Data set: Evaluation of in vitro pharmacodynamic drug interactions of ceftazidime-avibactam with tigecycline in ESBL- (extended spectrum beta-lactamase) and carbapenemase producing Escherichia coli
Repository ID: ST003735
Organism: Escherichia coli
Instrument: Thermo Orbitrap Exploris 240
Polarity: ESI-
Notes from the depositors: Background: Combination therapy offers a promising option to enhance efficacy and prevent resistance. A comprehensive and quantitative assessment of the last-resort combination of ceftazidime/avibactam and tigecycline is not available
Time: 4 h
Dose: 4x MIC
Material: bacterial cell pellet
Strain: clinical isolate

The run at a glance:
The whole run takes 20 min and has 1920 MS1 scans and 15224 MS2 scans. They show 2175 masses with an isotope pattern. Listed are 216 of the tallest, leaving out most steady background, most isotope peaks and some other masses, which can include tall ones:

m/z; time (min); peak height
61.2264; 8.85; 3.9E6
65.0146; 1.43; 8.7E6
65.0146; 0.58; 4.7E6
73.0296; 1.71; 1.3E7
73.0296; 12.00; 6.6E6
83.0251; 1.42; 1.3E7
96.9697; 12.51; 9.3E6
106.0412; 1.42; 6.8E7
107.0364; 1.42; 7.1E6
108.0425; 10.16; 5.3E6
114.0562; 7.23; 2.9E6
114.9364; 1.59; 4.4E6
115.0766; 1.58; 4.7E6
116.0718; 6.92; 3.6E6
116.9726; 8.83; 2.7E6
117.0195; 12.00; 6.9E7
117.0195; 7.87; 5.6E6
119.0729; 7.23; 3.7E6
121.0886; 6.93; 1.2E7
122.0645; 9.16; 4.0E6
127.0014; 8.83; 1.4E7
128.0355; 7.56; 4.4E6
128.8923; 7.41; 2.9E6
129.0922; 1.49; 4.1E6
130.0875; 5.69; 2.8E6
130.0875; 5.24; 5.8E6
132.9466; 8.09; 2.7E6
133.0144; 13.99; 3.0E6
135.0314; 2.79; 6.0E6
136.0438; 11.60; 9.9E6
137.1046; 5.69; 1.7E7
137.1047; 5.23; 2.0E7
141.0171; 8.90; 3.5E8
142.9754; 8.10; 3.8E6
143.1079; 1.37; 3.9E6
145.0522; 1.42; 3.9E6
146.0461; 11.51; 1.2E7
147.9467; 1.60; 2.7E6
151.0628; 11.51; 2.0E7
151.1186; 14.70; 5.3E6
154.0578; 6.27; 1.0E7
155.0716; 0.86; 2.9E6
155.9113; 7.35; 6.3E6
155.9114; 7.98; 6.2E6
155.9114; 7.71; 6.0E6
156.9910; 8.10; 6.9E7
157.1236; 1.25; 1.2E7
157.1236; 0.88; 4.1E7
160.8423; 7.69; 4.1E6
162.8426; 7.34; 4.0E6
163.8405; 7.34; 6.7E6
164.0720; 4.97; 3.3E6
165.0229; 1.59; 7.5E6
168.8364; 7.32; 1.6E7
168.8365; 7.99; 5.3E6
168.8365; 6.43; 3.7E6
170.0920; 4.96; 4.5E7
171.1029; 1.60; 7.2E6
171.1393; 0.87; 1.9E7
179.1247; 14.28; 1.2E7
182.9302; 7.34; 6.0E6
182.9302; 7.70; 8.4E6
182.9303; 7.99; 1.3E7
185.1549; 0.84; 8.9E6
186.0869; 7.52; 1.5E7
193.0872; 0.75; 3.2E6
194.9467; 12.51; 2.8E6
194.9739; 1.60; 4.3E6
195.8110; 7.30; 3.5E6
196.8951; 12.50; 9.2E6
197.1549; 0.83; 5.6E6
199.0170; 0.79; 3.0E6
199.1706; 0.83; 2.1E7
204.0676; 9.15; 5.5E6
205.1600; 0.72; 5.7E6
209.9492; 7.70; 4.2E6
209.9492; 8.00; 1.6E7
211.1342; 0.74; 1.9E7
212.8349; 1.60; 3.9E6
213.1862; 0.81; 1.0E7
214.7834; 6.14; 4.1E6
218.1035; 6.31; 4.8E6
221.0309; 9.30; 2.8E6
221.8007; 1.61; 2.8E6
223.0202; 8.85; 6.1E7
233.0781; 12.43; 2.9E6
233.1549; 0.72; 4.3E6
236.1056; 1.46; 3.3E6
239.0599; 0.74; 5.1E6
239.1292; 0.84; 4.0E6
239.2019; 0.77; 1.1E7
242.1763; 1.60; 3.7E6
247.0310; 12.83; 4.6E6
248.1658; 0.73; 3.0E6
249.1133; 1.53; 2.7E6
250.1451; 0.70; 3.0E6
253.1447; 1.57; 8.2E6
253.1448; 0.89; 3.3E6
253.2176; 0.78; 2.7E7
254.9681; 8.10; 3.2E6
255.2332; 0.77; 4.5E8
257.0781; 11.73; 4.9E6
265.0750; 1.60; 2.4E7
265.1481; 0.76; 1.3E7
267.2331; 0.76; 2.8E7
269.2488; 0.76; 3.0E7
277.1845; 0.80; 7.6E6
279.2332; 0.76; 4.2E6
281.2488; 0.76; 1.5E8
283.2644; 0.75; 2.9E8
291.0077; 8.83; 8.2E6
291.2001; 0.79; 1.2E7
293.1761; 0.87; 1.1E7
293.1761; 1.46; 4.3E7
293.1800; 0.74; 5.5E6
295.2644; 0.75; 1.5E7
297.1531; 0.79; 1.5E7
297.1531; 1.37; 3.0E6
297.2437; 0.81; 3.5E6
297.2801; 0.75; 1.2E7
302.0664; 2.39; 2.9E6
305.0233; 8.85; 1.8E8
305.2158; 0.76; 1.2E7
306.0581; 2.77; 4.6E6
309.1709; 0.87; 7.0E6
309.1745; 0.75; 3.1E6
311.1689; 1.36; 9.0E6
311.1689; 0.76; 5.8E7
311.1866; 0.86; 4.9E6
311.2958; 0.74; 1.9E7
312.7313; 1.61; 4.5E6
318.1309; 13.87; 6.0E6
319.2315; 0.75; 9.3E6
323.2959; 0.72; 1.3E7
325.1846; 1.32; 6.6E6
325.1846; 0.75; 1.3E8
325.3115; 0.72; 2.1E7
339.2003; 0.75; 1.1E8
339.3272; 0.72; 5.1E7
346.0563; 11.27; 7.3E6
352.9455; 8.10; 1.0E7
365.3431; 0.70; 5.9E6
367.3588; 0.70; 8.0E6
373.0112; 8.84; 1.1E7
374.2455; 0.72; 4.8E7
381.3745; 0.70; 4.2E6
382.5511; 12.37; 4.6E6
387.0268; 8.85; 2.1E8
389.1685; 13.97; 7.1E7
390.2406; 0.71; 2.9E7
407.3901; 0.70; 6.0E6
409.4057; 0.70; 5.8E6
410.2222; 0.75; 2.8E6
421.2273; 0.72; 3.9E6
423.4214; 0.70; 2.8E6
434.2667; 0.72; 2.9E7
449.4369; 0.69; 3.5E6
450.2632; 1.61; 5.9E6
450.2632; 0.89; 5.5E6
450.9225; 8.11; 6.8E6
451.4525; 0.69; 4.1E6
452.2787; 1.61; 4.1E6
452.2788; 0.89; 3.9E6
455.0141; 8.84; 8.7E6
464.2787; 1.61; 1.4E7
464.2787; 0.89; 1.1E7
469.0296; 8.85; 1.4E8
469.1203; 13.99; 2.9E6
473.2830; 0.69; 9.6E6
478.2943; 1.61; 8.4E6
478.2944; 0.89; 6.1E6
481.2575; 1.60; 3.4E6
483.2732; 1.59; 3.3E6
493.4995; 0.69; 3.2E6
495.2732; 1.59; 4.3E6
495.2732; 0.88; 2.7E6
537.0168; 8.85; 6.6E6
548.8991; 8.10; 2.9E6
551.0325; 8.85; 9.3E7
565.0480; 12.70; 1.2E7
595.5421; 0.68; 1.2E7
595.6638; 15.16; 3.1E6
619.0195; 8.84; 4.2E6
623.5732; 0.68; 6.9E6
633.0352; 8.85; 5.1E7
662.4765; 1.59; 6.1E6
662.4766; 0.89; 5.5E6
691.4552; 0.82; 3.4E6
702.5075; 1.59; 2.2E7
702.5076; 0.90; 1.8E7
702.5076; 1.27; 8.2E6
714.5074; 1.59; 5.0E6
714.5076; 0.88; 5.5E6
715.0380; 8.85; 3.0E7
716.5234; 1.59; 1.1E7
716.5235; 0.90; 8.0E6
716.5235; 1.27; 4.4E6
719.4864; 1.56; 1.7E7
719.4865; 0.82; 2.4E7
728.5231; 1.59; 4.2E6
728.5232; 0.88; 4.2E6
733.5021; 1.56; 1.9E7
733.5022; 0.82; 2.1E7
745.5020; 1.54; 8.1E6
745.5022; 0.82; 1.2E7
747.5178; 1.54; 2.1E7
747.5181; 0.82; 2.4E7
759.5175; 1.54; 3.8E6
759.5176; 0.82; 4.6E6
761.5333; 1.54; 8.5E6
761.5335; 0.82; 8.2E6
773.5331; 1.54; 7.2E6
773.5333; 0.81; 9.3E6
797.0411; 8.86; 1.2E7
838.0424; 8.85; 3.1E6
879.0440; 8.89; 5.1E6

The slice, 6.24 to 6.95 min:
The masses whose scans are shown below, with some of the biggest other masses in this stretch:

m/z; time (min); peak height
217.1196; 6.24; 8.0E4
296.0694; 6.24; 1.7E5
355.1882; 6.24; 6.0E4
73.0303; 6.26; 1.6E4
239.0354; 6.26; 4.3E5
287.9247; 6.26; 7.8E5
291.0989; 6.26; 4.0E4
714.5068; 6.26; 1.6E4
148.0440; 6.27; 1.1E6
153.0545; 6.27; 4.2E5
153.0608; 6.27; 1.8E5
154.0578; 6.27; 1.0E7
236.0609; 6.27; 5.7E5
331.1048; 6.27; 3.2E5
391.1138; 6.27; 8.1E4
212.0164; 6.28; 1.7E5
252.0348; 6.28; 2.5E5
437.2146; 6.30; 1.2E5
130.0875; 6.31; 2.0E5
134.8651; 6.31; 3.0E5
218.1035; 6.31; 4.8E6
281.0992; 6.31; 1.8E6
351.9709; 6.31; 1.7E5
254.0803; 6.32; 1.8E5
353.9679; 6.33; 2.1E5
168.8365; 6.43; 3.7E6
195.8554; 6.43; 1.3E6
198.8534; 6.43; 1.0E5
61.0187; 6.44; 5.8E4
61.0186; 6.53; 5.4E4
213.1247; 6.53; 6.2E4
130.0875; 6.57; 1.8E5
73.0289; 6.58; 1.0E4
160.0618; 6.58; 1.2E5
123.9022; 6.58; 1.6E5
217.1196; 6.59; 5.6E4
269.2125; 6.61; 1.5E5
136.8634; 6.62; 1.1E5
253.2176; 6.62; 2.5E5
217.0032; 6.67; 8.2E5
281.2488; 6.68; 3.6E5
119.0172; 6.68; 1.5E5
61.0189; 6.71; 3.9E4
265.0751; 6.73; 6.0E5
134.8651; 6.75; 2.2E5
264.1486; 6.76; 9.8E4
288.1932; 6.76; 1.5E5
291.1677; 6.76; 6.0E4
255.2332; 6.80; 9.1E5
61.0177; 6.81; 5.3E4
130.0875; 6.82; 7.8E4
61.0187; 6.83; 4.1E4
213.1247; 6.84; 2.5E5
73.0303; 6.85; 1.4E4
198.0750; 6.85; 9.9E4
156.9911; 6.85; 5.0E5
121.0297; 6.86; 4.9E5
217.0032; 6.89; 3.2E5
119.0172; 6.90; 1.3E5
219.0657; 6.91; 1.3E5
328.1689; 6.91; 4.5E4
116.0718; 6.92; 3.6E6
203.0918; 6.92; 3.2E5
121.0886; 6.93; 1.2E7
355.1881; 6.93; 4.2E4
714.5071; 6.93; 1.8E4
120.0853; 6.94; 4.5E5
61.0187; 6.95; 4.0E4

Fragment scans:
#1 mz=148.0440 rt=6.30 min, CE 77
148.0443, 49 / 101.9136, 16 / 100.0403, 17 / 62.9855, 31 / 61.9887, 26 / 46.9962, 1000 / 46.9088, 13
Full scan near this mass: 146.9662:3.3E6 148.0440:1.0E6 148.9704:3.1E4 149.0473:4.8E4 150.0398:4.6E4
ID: C5H11NO2S, seen as [M-H]-; assigned to Methionine, CSCCC(N)C(=O)O. Confidence 0.90.
Assigned peaks: 46.9962: CH3S- (loss of C4H7NO2); 148.0443: C5H10NO2S- precursor
Structure candidates for C5H11NO2S [M-H]-, most likely first: Methionine, CSCCC(N)C(=O)O (0.90); not listed (0.10)

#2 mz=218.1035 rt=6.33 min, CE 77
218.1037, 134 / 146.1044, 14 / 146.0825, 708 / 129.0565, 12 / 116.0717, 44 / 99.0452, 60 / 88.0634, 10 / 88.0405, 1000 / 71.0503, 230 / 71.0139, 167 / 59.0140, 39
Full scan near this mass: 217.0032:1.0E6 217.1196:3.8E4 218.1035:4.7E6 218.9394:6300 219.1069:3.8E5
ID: Neutral formula C9H17NO5 ([M-H]-); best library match pantothenic acid, SMILES CC(C)(CO)C(O)C(=O)NCCC(=O)O. Compound class: Organooxygen compounds.
Assigned peaks: 59.0140: C2H3O2- acetate or sugar cross-ring ion; 71.0139: C3H3O2- (loss of C6H13NO3); 71.0503: C4H7O- (piece *C(C)(C)CO); 88.0405: C3H6NO2- (loss of C6H10O3); 99.0452: C5H7O2- (loss of C4H9NO3); 116.0717: C5H10NO2- (loss of C4H6O3); 129.0565: C6H9O3- (piece *C(=O)C(O)C(C)(C)CO); 146.0825: C6H12NO3- (piece *NC(=O)C(O)C(C)(C)CO); 218.1037: C9H16NO5- precursor

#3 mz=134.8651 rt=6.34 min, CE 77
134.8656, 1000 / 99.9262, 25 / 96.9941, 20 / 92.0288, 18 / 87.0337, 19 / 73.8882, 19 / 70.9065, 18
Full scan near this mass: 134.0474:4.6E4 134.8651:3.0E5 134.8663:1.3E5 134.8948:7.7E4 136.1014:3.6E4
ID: Likely inorganic or metal-containing ion. This scan alone may not settle the call. Confidence 0.78.

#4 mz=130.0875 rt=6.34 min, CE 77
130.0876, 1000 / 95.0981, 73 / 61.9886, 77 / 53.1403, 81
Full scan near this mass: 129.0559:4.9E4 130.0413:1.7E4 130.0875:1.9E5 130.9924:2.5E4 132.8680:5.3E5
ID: The ion is C6H12NO2-. This scan alone may not settle the call.

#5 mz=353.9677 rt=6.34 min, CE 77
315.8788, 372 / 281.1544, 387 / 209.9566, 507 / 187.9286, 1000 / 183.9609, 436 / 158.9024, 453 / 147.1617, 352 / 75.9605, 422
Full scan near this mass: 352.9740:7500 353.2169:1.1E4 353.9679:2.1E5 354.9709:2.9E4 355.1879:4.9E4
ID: Likely inorganic or metal-containing ion. Confidence 0.65.

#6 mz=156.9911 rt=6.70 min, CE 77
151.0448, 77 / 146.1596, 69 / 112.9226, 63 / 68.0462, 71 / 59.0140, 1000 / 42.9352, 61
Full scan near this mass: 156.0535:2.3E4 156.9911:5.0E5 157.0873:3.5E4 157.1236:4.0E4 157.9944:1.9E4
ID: Precursor loses H3PO4 to 59.0140. No formula scored well. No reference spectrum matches.

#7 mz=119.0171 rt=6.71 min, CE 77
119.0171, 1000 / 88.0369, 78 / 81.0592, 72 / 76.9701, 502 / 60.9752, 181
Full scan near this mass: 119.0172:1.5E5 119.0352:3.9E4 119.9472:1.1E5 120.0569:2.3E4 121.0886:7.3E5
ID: Best ion formula, uncertain: C4H7O2S-. Confidence 0.51. Class: Sulfonyls.
Assigned peaks: 60.9752: CHOS- (loss of C3H6O); 76.9701: CHO2S- (loss of C3H6); 119.0171: C4H7O2S- precursor

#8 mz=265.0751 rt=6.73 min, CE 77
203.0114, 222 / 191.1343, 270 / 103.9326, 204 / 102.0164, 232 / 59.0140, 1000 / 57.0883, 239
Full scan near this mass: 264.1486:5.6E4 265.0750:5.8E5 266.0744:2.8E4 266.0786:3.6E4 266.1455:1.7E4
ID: The ion is C10H17O6S-. This scan alone may not settle the call. Some main peaks are unassigned, so the spectrum may be mixed.

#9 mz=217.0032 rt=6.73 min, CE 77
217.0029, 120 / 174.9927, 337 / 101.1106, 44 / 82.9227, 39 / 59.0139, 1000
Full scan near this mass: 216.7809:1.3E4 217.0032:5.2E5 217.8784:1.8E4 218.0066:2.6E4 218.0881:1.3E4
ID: Best ion formula, uncertain: C4H9O8S-. Another ion of the same compound would help confirm this. Confidence 0.72.
Assigned peaks: 59.0139: C2H3O2- (loss of C2H6O6S); 174.9927: C2H7O7S- (loss of C2H2O); 217.0029: C4H9O8S- precursor

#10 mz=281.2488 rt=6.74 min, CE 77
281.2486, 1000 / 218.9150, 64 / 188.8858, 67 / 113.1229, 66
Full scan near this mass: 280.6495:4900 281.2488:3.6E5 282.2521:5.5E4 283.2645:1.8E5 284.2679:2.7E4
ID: The ion is C18H33O2-.

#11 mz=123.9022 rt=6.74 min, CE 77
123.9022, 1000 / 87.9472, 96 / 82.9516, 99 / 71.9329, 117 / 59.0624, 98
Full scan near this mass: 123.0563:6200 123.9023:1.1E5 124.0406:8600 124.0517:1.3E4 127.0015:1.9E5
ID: Likely inorganic or metal-containing ion. Confidence 0.65.

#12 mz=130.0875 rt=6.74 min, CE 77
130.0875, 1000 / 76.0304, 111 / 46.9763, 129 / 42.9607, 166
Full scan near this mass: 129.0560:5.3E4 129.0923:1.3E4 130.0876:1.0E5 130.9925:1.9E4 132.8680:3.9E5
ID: The ion is C6H12NO2-.

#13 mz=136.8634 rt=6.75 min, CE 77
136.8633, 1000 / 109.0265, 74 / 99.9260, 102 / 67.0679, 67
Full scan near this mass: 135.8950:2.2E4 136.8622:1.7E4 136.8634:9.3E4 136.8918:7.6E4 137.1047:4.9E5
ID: Likely inorganic or metal-containing ion. This scan alone may not settle the call. Confidence 0.73. The spectrum may be mixed.

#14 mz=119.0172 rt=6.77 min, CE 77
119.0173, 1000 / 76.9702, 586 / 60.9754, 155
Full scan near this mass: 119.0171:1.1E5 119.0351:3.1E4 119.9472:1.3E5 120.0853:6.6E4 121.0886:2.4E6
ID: Best ion formula, uncertain: C4H7O2S-. Confidence 0.51. Class: Sulfonyls.
Assigned peaks: 60.9754: CHOS- (loss of C3H6O); 76.9702: CHO2S- (loss of C3H6); 119.0173: C4H7O2S- precursor

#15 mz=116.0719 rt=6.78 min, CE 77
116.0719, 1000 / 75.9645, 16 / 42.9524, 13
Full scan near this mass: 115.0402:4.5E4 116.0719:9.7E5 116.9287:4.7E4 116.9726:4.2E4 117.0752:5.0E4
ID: The ion is C5H10NO2-. This scan alone may not settle the call.

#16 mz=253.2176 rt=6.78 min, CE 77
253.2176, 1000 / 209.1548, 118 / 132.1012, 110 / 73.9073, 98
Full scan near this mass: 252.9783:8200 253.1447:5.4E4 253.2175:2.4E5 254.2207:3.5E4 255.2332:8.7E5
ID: Tentatively the lipid FA 16:1 (C16H30O2, [M-H]-).

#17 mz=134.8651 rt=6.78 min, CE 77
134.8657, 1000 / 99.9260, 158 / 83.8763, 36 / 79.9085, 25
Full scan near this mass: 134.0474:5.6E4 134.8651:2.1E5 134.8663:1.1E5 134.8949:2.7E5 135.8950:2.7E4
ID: Likely inorganic or metal-containing ion. This scan alone may not settle the call. Confidence 0.78. The spectrum may be mixed.

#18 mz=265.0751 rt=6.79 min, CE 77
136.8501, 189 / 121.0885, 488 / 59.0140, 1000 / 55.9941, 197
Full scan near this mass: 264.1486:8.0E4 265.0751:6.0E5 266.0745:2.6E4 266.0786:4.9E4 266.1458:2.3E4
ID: Best ion formula, uncertain: C10H17O6S-. This scan alone may not settle the call. Confidence 0.87.
Assigned peaks: 59.0140: C2H3O2-

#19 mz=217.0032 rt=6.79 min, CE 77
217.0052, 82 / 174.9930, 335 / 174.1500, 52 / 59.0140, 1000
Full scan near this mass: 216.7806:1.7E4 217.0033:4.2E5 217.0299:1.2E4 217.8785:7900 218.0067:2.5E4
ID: C4H9O8S-; most likely C3H8O6S as [M+HCOO]-. No structure assigned. Another ion of the same compound would help confirm this. Confidence 0.71.
Assigned peaks: 59.0140: C2H3O2- (loss of C2H6O6S); 174.9930: C2H7O7S- (loss of C2H2O); 217.0052: C4H9O8S- precursor

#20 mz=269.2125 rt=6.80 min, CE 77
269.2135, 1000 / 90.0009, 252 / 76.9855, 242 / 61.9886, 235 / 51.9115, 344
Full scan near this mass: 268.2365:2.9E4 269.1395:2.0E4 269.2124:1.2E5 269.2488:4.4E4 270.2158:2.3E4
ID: Best ion formula, uncertain: C16H29O3-.

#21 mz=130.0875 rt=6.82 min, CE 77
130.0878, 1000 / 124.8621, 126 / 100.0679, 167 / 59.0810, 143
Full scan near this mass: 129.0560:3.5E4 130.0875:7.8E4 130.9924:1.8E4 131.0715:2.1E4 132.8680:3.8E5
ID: The ion is C6H12NO2-.

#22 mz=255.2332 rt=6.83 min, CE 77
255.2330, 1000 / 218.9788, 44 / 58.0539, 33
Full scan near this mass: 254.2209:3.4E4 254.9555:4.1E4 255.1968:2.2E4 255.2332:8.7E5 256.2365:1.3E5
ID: Best ion formula, uncertain: C16H31O2-. This scan alone may not settle the call.

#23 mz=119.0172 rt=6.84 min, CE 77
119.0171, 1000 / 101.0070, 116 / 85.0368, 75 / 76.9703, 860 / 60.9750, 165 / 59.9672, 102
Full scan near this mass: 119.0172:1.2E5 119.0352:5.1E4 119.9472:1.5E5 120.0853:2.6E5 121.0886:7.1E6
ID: Best ion formula, uncertain: C4H7O2S-. Confidence 0.51. Class: Sulfonyls. The spectrum may be mixed.
Assigned peaks: 60.9750: CHOS- (loss of C3H6O); 76.9703: CHO2S- (loss of C3H6); 101.0070: C4H5OS- (loss of H2O); 119.0171: C4H7O2S- precursor

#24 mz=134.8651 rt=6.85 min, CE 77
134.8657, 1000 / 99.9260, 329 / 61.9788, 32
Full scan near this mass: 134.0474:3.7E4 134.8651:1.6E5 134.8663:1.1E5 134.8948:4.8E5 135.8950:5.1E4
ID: Likely inorganic or metal-containing ion. This scan alone may not settle the call. Confidence 0.78. The spectrum may be mixed.

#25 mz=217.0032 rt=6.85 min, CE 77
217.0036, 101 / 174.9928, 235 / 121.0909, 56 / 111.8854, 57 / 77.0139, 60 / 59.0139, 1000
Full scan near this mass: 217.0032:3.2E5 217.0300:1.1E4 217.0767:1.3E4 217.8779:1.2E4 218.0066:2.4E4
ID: Best ion formula, uncertain: C4H9O8S-. Another ion of the same compound would help confirm this. Confidence 0.73.
Assigned peaks: 59.0139: C2H3O2- (loss of C2H6O6S); 174.9928: C2H7O7S- (loss of C2H2O); 217.0036: C4H9O8S- precursor

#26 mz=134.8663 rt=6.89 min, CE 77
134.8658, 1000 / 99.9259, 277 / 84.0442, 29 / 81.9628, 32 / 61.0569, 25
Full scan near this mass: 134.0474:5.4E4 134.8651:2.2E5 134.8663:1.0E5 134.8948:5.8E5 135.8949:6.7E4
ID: Likely inorganic or metal-containing ion. Confidence 0.65. The spectrum may be mixed.

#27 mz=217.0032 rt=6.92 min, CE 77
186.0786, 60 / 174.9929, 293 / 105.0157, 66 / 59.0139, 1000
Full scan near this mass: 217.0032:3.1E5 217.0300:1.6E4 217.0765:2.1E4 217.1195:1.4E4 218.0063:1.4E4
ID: C4H9O8S-; most likely C3H8O6S as [M+HCOO]-. No structure assigned. Another ion of the same compound would help confirm this. Confidence 0.71.
Assigned peaks: 59.0139: C2H3O2- (loss of C2H6O6S); 174.9929: C2H7O7S- (loss of C2H2O)

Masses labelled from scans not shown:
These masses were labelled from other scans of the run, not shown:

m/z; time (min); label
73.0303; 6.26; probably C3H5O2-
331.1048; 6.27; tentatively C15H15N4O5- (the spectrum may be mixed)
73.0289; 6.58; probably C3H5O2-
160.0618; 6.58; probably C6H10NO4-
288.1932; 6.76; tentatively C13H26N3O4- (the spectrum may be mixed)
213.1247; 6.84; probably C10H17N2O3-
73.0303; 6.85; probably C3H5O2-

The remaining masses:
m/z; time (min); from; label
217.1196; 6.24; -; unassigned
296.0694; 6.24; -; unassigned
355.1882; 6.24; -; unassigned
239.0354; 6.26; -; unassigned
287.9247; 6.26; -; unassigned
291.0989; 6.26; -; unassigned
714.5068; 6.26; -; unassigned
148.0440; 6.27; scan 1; Methionine, C5H11NO2S [M-H]-
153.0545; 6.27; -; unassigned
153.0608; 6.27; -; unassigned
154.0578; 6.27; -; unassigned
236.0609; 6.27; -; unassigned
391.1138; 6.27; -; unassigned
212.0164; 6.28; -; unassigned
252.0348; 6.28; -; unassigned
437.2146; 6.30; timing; probably [2M-H]- of the molecule that gives 218.1035 (putatively pantothenic acid)
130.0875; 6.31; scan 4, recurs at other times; probably C6H12NO2- (perhaps background, or a peak's tail)
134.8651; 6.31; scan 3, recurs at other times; probably an inorganic or metal-containing ion (perhaps background, or a peak's tail)
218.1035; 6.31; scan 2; putatively pantothenic acid, C9H17NO5 [M-H]-
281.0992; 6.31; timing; probably [M+NO3]- of the molecule that gives 218.1035 (putatively pantothenic acid)
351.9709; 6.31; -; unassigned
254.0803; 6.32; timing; probably [M+Cl]- of the molecule that gives 218.1035 (putatively pantothenic acid)
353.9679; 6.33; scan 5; probably an inorganic or metal-containing ion
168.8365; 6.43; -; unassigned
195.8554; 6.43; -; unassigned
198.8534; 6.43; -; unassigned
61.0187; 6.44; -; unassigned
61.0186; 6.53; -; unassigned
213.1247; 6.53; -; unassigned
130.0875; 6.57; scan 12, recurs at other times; probably C6H12NO2- (perhaps background, or a peak's tail)
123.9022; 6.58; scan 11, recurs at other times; probably an inorganic or metal-containing ion (perhaps background, or a peak's tail)
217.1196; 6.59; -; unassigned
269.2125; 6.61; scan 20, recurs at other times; tentatively C16H29O3- (perhaps background, or a peak's tail)
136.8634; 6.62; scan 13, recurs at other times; probably an inorganic or metal-containing ion (perhaps background, or a peak's tail)
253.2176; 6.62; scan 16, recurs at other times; tentatively FA 16:1, C16H30O2 [M-H]- (perhaps background, or a peak's tail)
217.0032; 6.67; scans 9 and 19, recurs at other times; probably C3H8O6S [M+HCOO]- (perhaps background, or a peak's tail)
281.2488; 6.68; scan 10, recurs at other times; probably C18H33O2- (perhaps background, or a peak's tail)
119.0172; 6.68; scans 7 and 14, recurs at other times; tentatively C4H7O2S- (perhaps background, or a peak's tail)
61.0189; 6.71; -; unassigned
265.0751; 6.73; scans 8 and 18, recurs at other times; probably C10H17O6S- (the spectrum may be mixed) (perhaps background, or a peak's tail)
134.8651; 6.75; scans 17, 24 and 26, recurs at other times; probably an inorganic or metal-containing ion (perhaps background, or a peak's tail)
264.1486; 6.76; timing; probably [M+Cl]- of the molecule that gives 288.1932 (tentatively C11H23N3O2)
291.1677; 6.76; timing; probably [M+NO3]- of the molecule that gives 288.1932 (tentatively C11H23N3O2)
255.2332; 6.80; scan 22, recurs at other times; tentatively C16H31O2- (perhaps background, or a peak's tail)
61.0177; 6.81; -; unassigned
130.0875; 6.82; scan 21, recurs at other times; probably C6H12NO2- (perhaps background, or a peak's tail)
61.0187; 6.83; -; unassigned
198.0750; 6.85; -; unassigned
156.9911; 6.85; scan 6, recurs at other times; unassigned (perhaps background, or a peak's tail)
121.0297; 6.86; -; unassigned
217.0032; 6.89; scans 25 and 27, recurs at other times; probably C3H8O6S [M+HCOO]- (perhaps background, or a peak's tail)
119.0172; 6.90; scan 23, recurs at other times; tentatively C4H7O2S- (the spectrum may be mixed) (perhaps background, or a peak's tail)
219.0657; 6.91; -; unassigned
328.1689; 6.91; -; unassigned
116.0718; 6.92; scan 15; probably C5H10NO2-
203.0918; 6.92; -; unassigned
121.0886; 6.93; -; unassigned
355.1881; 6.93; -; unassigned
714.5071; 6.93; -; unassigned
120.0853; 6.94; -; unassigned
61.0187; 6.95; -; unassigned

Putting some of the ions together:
- At 6.31 min, 4 masses probably come from one molecule, putatively pantothenic acid (C9H17NO5): 218.1035 [M-H]-, 254.0803 [M+Cl]-, 281.0992 [M+NO3]- and 437.2146 [2M-H]-.
- At 6.76 min, 3 masses probably come from one molecule, C11H23N3O2: 288.1932 [M+CH3COO]-, 264.1486 [M+Cl]- and 291.1677 [M+NO3]-.